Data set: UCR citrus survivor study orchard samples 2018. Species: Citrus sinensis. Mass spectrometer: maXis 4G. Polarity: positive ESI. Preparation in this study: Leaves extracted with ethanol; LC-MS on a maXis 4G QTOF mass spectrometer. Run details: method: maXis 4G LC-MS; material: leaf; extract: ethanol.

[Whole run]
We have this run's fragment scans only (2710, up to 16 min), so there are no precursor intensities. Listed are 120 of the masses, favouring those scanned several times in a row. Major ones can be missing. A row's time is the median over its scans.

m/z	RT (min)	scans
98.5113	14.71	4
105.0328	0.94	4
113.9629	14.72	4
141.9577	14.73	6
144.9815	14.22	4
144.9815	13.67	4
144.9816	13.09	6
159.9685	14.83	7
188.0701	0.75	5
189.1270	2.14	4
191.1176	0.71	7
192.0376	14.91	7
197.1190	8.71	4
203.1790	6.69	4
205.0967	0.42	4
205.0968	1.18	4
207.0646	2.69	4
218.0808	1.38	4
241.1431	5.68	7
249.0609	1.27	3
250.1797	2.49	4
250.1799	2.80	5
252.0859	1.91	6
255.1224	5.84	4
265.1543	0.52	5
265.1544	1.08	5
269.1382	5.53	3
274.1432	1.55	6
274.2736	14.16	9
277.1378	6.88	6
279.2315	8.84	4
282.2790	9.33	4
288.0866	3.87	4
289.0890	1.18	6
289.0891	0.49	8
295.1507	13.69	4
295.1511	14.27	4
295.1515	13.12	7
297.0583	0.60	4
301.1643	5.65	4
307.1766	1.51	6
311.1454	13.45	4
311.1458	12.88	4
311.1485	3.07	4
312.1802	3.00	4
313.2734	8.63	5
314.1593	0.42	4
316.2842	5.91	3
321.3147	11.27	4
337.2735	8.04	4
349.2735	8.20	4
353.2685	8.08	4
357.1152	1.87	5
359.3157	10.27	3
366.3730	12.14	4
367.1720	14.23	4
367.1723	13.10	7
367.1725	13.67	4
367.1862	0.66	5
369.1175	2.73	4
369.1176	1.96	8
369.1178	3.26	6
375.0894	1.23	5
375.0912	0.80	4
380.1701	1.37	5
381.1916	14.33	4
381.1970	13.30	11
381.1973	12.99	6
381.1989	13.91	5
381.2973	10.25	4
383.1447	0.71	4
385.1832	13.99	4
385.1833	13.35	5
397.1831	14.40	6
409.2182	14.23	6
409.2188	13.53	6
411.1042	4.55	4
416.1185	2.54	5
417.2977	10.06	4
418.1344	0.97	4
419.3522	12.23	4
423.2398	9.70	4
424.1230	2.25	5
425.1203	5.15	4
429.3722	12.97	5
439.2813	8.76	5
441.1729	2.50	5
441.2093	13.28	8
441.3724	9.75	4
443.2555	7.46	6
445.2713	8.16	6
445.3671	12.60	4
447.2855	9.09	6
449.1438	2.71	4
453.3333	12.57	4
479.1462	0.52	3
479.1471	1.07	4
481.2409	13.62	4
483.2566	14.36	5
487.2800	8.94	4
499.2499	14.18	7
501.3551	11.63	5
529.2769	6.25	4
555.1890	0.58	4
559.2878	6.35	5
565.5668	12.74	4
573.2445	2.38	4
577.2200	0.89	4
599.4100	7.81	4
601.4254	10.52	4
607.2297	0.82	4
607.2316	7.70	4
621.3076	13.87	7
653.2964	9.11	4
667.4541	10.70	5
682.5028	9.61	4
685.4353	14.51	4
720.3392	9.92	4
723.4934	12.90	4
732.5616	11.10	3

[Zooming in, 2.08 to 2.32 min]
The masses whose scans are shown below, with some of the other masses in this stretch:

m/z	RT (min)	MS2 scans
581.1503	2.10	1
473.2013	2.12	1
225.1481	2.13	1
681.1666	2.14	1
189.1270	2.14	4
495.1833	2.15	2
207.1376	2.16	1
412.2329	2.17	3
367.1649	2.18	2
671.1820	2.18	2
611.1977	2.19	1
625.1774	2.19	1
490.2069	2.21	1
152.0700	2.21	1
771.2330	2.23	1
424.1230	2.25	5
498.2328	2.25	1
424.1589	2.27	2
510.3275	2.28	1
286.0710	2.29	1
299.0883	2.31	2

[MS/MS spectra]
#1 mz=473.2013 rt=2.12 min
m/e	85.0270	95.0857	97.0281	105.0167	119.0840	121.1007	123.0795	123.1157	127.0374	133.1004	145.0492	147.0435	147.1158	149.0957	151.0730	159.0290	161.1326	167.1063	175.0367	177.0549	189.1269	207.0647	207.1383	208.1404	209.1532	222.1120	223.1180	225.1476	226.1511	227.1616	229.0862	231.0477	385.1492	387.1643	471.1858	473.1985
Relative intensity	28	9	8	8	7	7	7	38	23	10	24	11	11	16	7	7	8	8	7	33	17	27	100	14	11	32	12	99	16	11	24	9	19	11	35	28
Ion C22H33O11+, likely [M+H]+ of C22H32O11; structure open. Estimated probability 0.91.
Assigned peaks: 473.1985 C22H33O11+ precursor | 387.1643 C18H27O9+ (C4H6O2 lost) | 385.1492 C18H25O9+ (C4H8O2 lost) | 231.0477 C9H11O7+ | 229.0862 C14H13O3+ | 225.1476 C13H21O3+ | 209.1532 C13H21O2+ | 207.1383 C13H19O2+ | 207.0647 C11H11O4+ | 189.1269 C13H17O+ | 177.0549 C10H9O3+ | 167.1063 C10H15O2+ | 161.1326 C12H17+ | 159.0290 C6H7O5+ | 149.0957 C10H13O+ | 147.1158 C11H15+ | 147.0435 C9H7O2+ | 145.0492 C6H9O4+ | 133.1004 C10H13+ | 123.1157 C9H15+ | 123.0795 C8H11O+ | 121.1007 C9H13+ | 119.0840 C9H11+ | 97.0281 C5H5O2+ | 95.0857 C7H11+

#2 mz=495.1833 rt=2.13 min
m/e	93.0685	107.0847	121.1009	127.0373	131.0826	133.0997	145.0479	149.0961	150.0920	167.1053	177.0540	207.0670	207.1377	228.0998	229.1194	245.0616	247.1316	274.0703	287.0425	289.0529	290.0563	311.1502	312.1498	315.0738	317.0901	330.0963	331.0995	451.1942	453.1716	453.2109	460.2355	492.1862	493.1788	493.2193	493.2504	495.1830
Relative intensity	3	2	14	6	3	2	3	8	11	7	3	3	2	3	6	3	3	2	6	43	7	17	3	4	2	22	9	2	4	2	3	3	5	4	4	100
Elutes with scan 1, and the two masses fit one molecule, C22H32O11, as [M+H]+ there and [M+Na]+ here. The ion is then C22H32NaO11+.
Assigned peaks: 495.1830 C22H32NaO11+ precursor | 453.1716 C20H30NaO10+ (C2H2O lost) | 451.1942 C21H32NaO9+ (CO2 lost) | 247.1316 C15H19O3+ | 245.0616 C8H14NaO7+ | 229.1194 C13H18NaO2+ | 207.1377 C13H19O2+ | 177.0540 C10H9O3+ | 167.1053 C10H15O2+ | 149.0961 C10H13O+ | 145.0479 C6H9O4+ | 133.0997 C10H13+ | 121.1009 C9H13+ | 107.0847 C8H11+

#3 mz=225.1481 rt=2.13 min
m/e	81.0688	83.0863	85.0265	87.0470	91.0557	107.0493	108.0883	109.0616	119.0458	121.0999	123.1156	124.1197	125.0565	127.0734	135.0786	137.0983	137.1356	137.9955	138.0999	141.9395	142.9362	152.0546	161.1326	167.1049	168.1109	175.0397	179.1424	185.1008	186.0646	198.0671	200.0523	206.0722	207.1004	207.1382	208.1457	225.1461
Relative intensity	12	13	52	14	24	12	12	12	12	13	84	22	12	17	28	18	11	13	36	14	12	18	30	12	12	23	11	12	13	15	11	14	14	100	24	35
The ion is C13H21O3+. Much of the strong signal is not assigned to this ion.

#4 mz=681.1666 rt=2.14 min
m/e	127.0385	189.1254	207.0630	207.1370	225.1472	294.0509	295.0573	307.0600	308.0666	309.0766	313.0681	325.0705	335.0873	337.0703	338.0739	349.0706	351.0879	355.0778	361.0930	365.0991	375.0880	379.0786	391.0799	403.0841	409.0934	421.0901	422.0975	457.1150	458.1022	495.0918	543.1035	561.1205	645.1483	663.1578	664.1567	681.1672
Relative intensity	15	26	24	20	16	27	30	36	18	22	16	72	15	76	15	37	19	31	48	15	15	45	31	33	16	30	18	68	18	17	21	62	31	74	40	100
The ion is C30H33O18+. Estimated probability 0.99.
Structure candidates for C30H32O18 [M+H]+, most likely first: O=C(O)CC(=O)OC1C(CO)OC(c2c(O)c(C3OC(CO)C(O)C(O)C3O)c3oc(-c4ccc(O)cc4)cc(=O)c3c2O)C(O)C1O: 0.14 | O=C(O)CC(=O)OCC1OC(c2c(O)c(C3OC(CO)C(O)C(O)C3O)c(O)c3c(=O)c(-c4ccc(O)cc4)coc23)C(O)C(O)C1O (in silico): 0.03 | other: 0.83
Assigned peaks: 681.1672 C30H33O18+ precursor | 664.1567 C30H32O17+• | 561.1205 C26H25O14+ (C4H8O4 lost) | 458.1022 C19H22O13+• | 457.1150 C16H25O15+ | 422.0975 C23H18O8+• | 421.0901 C23H17O8+ | 403.0841 C16H19O12+ | 391.0799 C22H15O7+ | 379.0786 C21H15O7+ | 365.0991 C21H17O6+ | 355.0778 C19H15O7+ | 349.0706 C20H13O6+ | 337.0703 C19H13O6+ | 325.0705 C18H13O6+ | 313.0681 C17H13O6+ | 308.0666 C18H12O5+• | 307.0600 C18H11O5+ | 295.0573 C17H11O5+ | 294.0509 C17H10O5+• | 225.1472 C13H21O3+ | 207.1370 C13H19O2+ | 207.0630 C11H11O4+ | 127.0385 C6H7O3+

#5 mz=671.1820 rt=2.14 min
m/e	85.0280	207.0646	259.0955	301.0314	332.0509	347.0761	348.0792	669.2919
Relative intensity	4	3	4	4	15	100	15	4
Ion C29H35O18+, likely [M+H]+ of C29H34O18; structure open. Estimated probability 0.95. Class: Flavonoids.
Structure candidates for C29H34O18 [M+H]+, most likely first: COc1cc(-c2oc3cc(O)c(OC)c(O)c3c(=O)c2OC2OC(COC3OC(CO)C(O)C(O)C3O)C(O)C(O)C2O)ccc1O: 0.08 | Limocitrin 3-O-sophoroside, COc1cc(-c2oc3c(OC)c(O)cc(O)c3c(=O)c2OC2OC(CO)C(O)C(O)C2OC2OC(CO)C(O)C(O)C2O)ccc1O: 0.03 | COc1cc(-c2oc3c(OC)c(O)cc(O)c3c(=O)c2OC2OC(COC3OC(CO)C(O)C(O)C3O)C(O)C(O)C2O)ccc1O (in silico): 0.03 | other: 0.86
Assigned peaks: 347.0761 C17H15O8+ | 332.0509 C16H12O8+• | 85.0280 C4H5O2+

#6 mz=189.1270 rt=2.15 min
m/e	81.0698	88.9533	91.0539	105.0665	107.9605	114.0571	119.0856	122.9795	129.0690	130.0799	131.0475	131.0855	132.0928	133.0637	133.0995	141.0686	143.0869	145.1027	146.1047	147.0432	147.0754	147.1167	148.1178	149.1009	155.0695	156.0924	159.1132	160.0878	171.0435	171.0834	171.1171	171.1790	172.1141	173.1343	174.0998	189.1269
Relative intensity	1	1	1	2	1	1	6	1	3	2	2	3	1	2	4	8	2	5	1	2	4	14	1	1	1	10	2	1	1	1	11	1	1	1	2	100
Ion C13H17O+, likely [M+H]+ of C13H16O; structure open. Estimated probability 0.85.
Assigned peaks: 189.1269 C13H17O+ precursor | 171.1171 C13H15+ (H2O lost) | 156.0924 C12H12+• | 147.1167 C11H15+ (C2H2O lost) | 141.0686 C11H9+ | 133.0637 C9H9O+ (C4H8 lost) | 131.0855 C10H11+ (C3H6O lost) | 129.0690 C10H9+ (C3H8O lost) | 119.0856 C9H11+ (C4H6O lost) | 91.0539 C7H7+ (C6H10O lost) | 81.0698 C6H9+ (C7H8O lost)

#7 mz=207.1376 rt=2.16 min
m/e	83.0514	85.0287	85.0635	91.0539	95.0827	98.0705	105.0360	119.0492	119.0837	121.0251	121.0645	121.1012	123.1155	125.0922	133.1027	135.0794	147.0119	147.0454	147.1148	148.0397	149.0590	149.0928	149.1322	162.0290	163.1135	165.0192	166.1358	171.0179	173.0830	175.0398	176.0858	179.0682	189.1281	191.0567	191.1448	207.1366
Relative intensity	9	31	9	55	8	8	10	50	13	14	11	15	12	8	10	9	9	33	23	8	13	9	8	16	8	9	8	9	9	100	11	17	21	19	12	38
The ion is C13H19O2+.

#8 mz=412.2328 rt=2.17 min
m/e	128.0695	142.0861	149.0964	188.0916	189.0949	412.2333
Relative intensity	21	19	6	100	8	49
Best ion formula, uncertain: C21H34NO7+. A better scan would help confirm this. Estimated probability 0.78.
Structure candidates for C21H33NO7 [M+H]+, most likely first: C=C(CC(=O)OCCCCCCCC)C(=O)OC(C)C(=O)N1CCCC1C(=O)O: 0.10 | C=C(CC(=O)OCCCCCCCC)C(=O)OC(C)C(=O)OC(=O)C1CCCN1: 0.03 | other: 0.87
Assigned peaks: 412.2333 C21H34NO7+ precursor | 188.0916 C8H14NO4+ | 149.0964 C10H13O+ | 142.0861 C7H12NO2+ | 128.0695 C6H10NO2+

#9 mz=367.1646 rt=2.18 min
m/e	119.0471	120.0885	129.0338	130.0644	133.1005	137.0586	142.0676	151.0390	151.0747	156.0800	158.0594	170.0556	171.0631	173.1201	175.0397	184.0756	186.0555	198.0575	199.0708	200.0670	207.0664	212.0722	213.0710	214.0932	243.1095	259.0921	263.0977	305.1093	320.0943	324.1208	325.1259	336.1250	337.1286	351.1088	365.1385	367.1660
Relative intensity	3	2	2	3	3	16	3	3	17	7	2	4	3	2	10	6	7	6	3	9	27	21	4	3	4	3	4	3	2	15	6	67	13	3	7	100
Best ion formula, uncertain: C21H23N2O4+. A better scan would help confirm this.

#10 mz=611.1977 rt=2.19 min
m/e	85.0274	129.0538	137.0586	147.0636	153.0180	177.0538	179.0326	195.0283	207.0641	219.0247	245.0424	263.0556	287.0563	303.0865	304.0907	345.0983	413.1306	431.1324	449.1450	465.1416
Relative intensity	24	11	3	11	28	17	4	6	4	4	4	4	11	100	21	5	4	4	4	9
[M+H]+, C28H34O15, COc1ccc(C2CC(=O)c3c(O)cc(OC4OC(CO)C(O)C(O)C4OC4OC(C)C(O)C(O)C4O)cc3O2)cc1O, Neohesperidin [level 2] Ambiguous: 7-[(2-O-alpha-L-Rhamnopyranosyl-beta-D-glucopyranosyl)oxy]-4',5-dihydroxy-3'-methoxyflavanone (COc1cc(C2CC(=O)c3c(O)cc(OC4OC(CO)C(O)C(O)C4OC4OC(C)C(O)C(O)C4O)cc3O2)ccc1O) fits too.
Assigned peaks: 431.1324 C22H23O9+ (C6H12O6 lost) | 303.0865 C16H15O6+ | 245.0424 C13H9O5+ | 195.0283 C9H7O5+ | 179.0326 C9H7O4+ | 177.0538 C10H9O3+ | 153.0180 C7H5O4+ | 137.0586 C8H9O2+ | 129.0538 C6H9O3+ | 85.0274 C4H5O2+

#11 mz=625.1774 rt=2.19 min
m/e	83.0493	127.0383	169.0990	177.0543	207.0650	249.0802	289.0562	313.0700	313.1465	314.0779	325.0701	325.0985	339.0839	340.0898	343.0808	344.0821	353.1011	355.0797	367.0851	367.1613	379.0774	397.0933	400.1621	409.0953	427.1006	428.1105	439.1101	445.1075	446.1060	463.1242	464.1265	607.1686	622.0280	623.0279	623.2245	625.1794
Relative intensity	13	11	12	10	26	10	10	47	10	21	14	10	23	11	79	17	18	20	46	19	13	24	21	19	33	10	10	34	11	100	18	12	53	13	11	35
The ion is C28H33O16+. Estimated probability 1.00. Class: Flavonoids.
Assigned peaks: 625.1794 C28H33O16+ precursor | 463.1242 C22H23O11+ (C6H10O5 lost) | 446.1060 C18H22O13+• | 427.1006 C22H19O9+ (C6H14O7 lost) | 409.0953 C15H21O13+ | 367.0851 C13H19O12+ | 355.0797 C19H15O7+ | 353.1011 C20H17O6+ | 343.0808 C18H15O7+ | 339.0839 C19H15O6+ | 325.0701 C18H13O6+ | 314.0779 C17H14O6+• | 313.1465 C12H25O9+ | 313.0700 C17H13O6+ | 207.0650 C11H11O4+ | 177.0543 C10H9O3+ | 127.0383 C6H7O3+ | 83.0493 C5H7O+

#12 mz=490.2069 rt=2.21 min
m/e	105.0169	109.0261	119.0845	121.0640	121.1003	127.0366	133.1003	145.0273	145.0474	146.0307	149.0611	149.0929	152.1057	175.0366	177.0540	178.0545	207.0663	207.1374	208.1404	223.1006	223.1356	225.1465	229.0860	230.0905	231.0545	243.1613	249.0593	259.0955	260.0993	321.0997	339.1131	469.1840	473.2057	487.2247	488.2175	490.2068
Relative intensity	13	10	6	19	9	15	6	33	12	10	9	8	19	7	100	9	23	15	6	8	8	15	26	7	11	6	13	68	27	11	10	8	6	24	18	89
Ion C25H32NO9+, likely [M+H]+ of C25H31NO9; structure open. Estimated probability 0.79.
Structure candidates for C25H31NO9 [M+H]+, most likely first: CNCCc1ccc(OC2OC(COC(=O)C=Cc3ccc(O)c(OC)c3)C(O)C(O)C2O)cc1 (in silico): 0.18 | other: 0.82
Assigned peaks: 490.2068 C25H32NO9+ precursor | 259.0955 C15H15O4+ | 249.0593 C9H13O8+ | 229.0860 C14H13O3+ | 225.1465 C13H21O3+ | 207.1374 C13H19O2+ | 207.0663 C14H9NO+• | 177.0540 C10H9O3+ | 152.1057 C9H14NO+ | 145.0273 C9H5O2+ | 133.1003 C10H13+ | 121.1003 C9H13+ | 121.0640 C8H9O+ | 119.0845 C9H11+ | 105.0169 C3H5O4+

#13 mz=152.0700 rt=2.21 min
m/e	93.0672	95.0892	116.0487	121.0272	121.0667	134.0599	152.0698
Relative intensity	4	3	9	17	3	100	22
Ion C8H10NO2+, likely [M+H]+ of C8H9NO2; structure open. A better scan would help confirm this. Estimated probability 0.90.
Structure candidates for C8H9NO2 [M+H]+, most likely first: N-Methylanthranilic Acid, CNc1ccccc1C(=O)O: 0.14 | 2-Amino-3-methylbenzoic acid, Cc1cccc(C(=O)O)c1N: 0.06 | other: 0.80
Assigned peaks: 152.0698 C8H10NO2+ precursor | 134.0599 C8H8NO+ (H2O lost) | 121.0272 C7H5O2+ (CH5N lost) | 116.0487 C8H6N+ (2 H2O lost)

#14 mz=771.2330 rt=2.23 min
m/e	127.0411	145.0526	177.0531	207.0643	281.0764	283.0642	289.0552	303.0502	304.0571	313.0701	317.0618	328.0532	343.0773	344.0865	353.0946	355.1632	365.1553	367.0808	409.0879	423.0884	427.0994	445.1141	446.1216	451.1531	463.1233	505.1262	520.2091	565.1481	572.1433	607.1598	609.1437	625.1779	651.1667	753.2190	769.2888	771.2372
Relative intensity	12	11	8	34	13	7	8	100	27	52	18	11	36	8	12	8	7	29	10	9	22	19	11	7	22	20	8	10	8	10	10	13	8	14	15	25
Best ion formula, uncertain: C34H43O20+. Estimated probability 0.58.
Structure candidates for C34H42O20 [M+H]+, most likely first: 7-O-[alpha-rhamnosyl-(1->2)-glucosyl]isoscoparin, COc1cc(-c2cc(=O)c3c(O)c(C4OC(CO)C(O)C(O)C4O)c(OC4OC(CO)C(O)C(O)C4OC4OC(C)C(O)C(O)C4O)cc3o2)ccc1O: 0.10 | COc1cc(-c2cc(=O)c3c(O)c(C4OC(CO)C(O)C(O)C4O)c(OC4OC(COC5OC(C)C(O)C(O)C5O)C(O)C(O)C4O)cc3o2)ccc1O (in silico): 0.04 | other: 0.86
Assigned peaks: 771.2372 C34H43O20+ precursor | 753.2190 C34H41O19+ (H2O lost) | 651.1667 C33H31O14+ | 609.1437 C27H29O16+ (C7H14O4 lost) | 607.1598 C28H31O15+ (C6H12O5 lost) | 463.1233 C22H23O11+ | 427.0994 C22H19O9+ | 423.0884 C19H19O11+ | 409.0879 C22H17O8+ | 367.0808 C20H15O7+ | 313.0701 C17H13O6+ | 304.0571 C15H12O7+• | 303.0502 C15H11O7+ | 289.0552 C11H13O9+ | 283.0642 C9H15O10+ | 207.0643 C11H11O4+ | 177.0531 C10H9O3+

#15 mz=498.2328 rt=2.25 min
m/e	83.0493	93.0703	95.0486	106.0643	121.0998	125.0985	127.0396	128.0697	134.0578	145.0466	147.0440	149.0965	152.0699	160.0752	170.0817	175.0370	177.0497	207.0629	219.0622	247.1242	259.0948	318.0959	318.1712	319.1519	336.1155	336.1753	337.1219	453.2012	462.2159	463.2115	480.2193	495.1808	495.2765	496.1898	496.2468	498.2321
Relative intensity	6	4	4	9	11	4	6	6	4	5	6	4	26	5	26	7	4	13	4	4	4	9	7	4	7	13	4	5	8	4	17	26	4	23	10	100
Best ion formula, uncertain: C24H36NO10+. A better scan would help confirm this.

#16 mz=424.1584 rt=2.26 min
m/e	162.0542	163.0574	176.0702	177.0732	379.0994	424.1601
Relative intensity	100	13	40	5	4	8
Formula candidates: C24H26NO4S+, score 0.14.

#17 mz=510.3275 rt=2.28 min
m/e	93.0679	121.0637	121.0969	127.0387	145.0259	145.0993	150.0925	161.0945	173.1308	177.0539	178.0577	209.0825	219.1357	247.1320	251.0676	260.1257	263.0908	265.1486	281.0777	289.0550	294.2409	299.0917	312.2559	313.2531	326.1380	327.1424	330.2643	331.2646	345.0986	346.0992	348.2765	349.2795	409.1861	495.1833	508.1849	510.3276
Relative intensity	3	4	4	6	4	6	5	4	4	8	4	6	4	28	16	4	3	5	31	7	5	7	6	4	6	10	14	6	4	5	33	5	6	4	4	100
Best ion formula, uncertain: C24H48NO10+. A better scan would help confirm this.

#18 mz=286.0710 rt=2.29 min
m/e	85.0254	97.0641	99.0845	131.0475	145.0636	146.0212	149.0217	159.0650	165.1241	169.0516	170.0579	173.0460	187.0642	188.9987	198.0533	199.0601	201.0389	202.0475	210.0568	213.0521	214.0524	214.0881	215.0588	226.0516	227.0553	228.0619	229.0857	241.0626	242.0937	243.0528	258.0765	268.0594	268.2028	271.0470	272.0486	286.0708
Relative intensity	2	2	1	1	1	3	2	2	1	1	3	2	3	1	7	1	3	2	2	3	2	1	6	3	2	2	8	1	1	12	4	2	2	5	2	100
Best ion formula, uncertain: C15H12NO5+.

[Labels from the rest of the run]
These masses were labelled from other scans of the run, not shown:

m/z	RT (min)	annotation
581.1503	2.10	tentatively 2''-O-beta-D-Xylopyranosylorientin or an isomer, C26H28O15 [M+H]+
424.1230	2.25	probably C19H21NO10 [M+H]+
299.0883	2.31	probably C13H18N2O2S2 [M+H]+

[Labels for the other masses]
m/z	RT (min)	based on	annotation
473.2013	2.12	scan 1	probably C22H32O11 [M+H]+
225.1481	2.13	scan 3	probably C13H21O3+ (the spectrum may be mixed)
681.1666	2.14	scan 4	C30H33O18+
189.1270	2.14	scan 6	probably C13H16O [M+H]+
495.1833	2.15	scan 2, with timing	probably [M+Na]+ of the molecule that gives 473.2013 (C22H32O11)
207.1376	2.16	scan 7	probably C13H19O2+
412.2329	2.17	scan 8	tentatively C21H34NO7+
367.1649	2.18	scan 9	tentatively C21H23N2O4+
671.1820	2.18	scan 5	probably C29H34O18 [M+H]+
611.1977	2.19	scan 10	putatively Neohesperidin or an isomer, C28H34O15 [M+H]+
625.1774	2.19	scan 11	C28H33O16+
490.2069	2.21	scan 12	probably C25H31NO9 [M+H]+
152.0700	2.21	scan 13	probably C8H9NO2 [M+H]+
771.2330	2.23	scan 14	tentatively C34H43O20+
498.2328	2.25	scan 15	tentatively C24H36NO10+
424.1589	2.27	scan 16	not assigned
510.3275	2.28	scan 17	tentatively C24H48NO10+
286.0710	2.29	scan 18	tentatively C15H12NO5+

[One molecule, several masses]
- At 2.12 min, 2 masses probably come from one molecule, C22H32O11: 473.2013 [M+H]+ and 495.1833 [M+Na]+.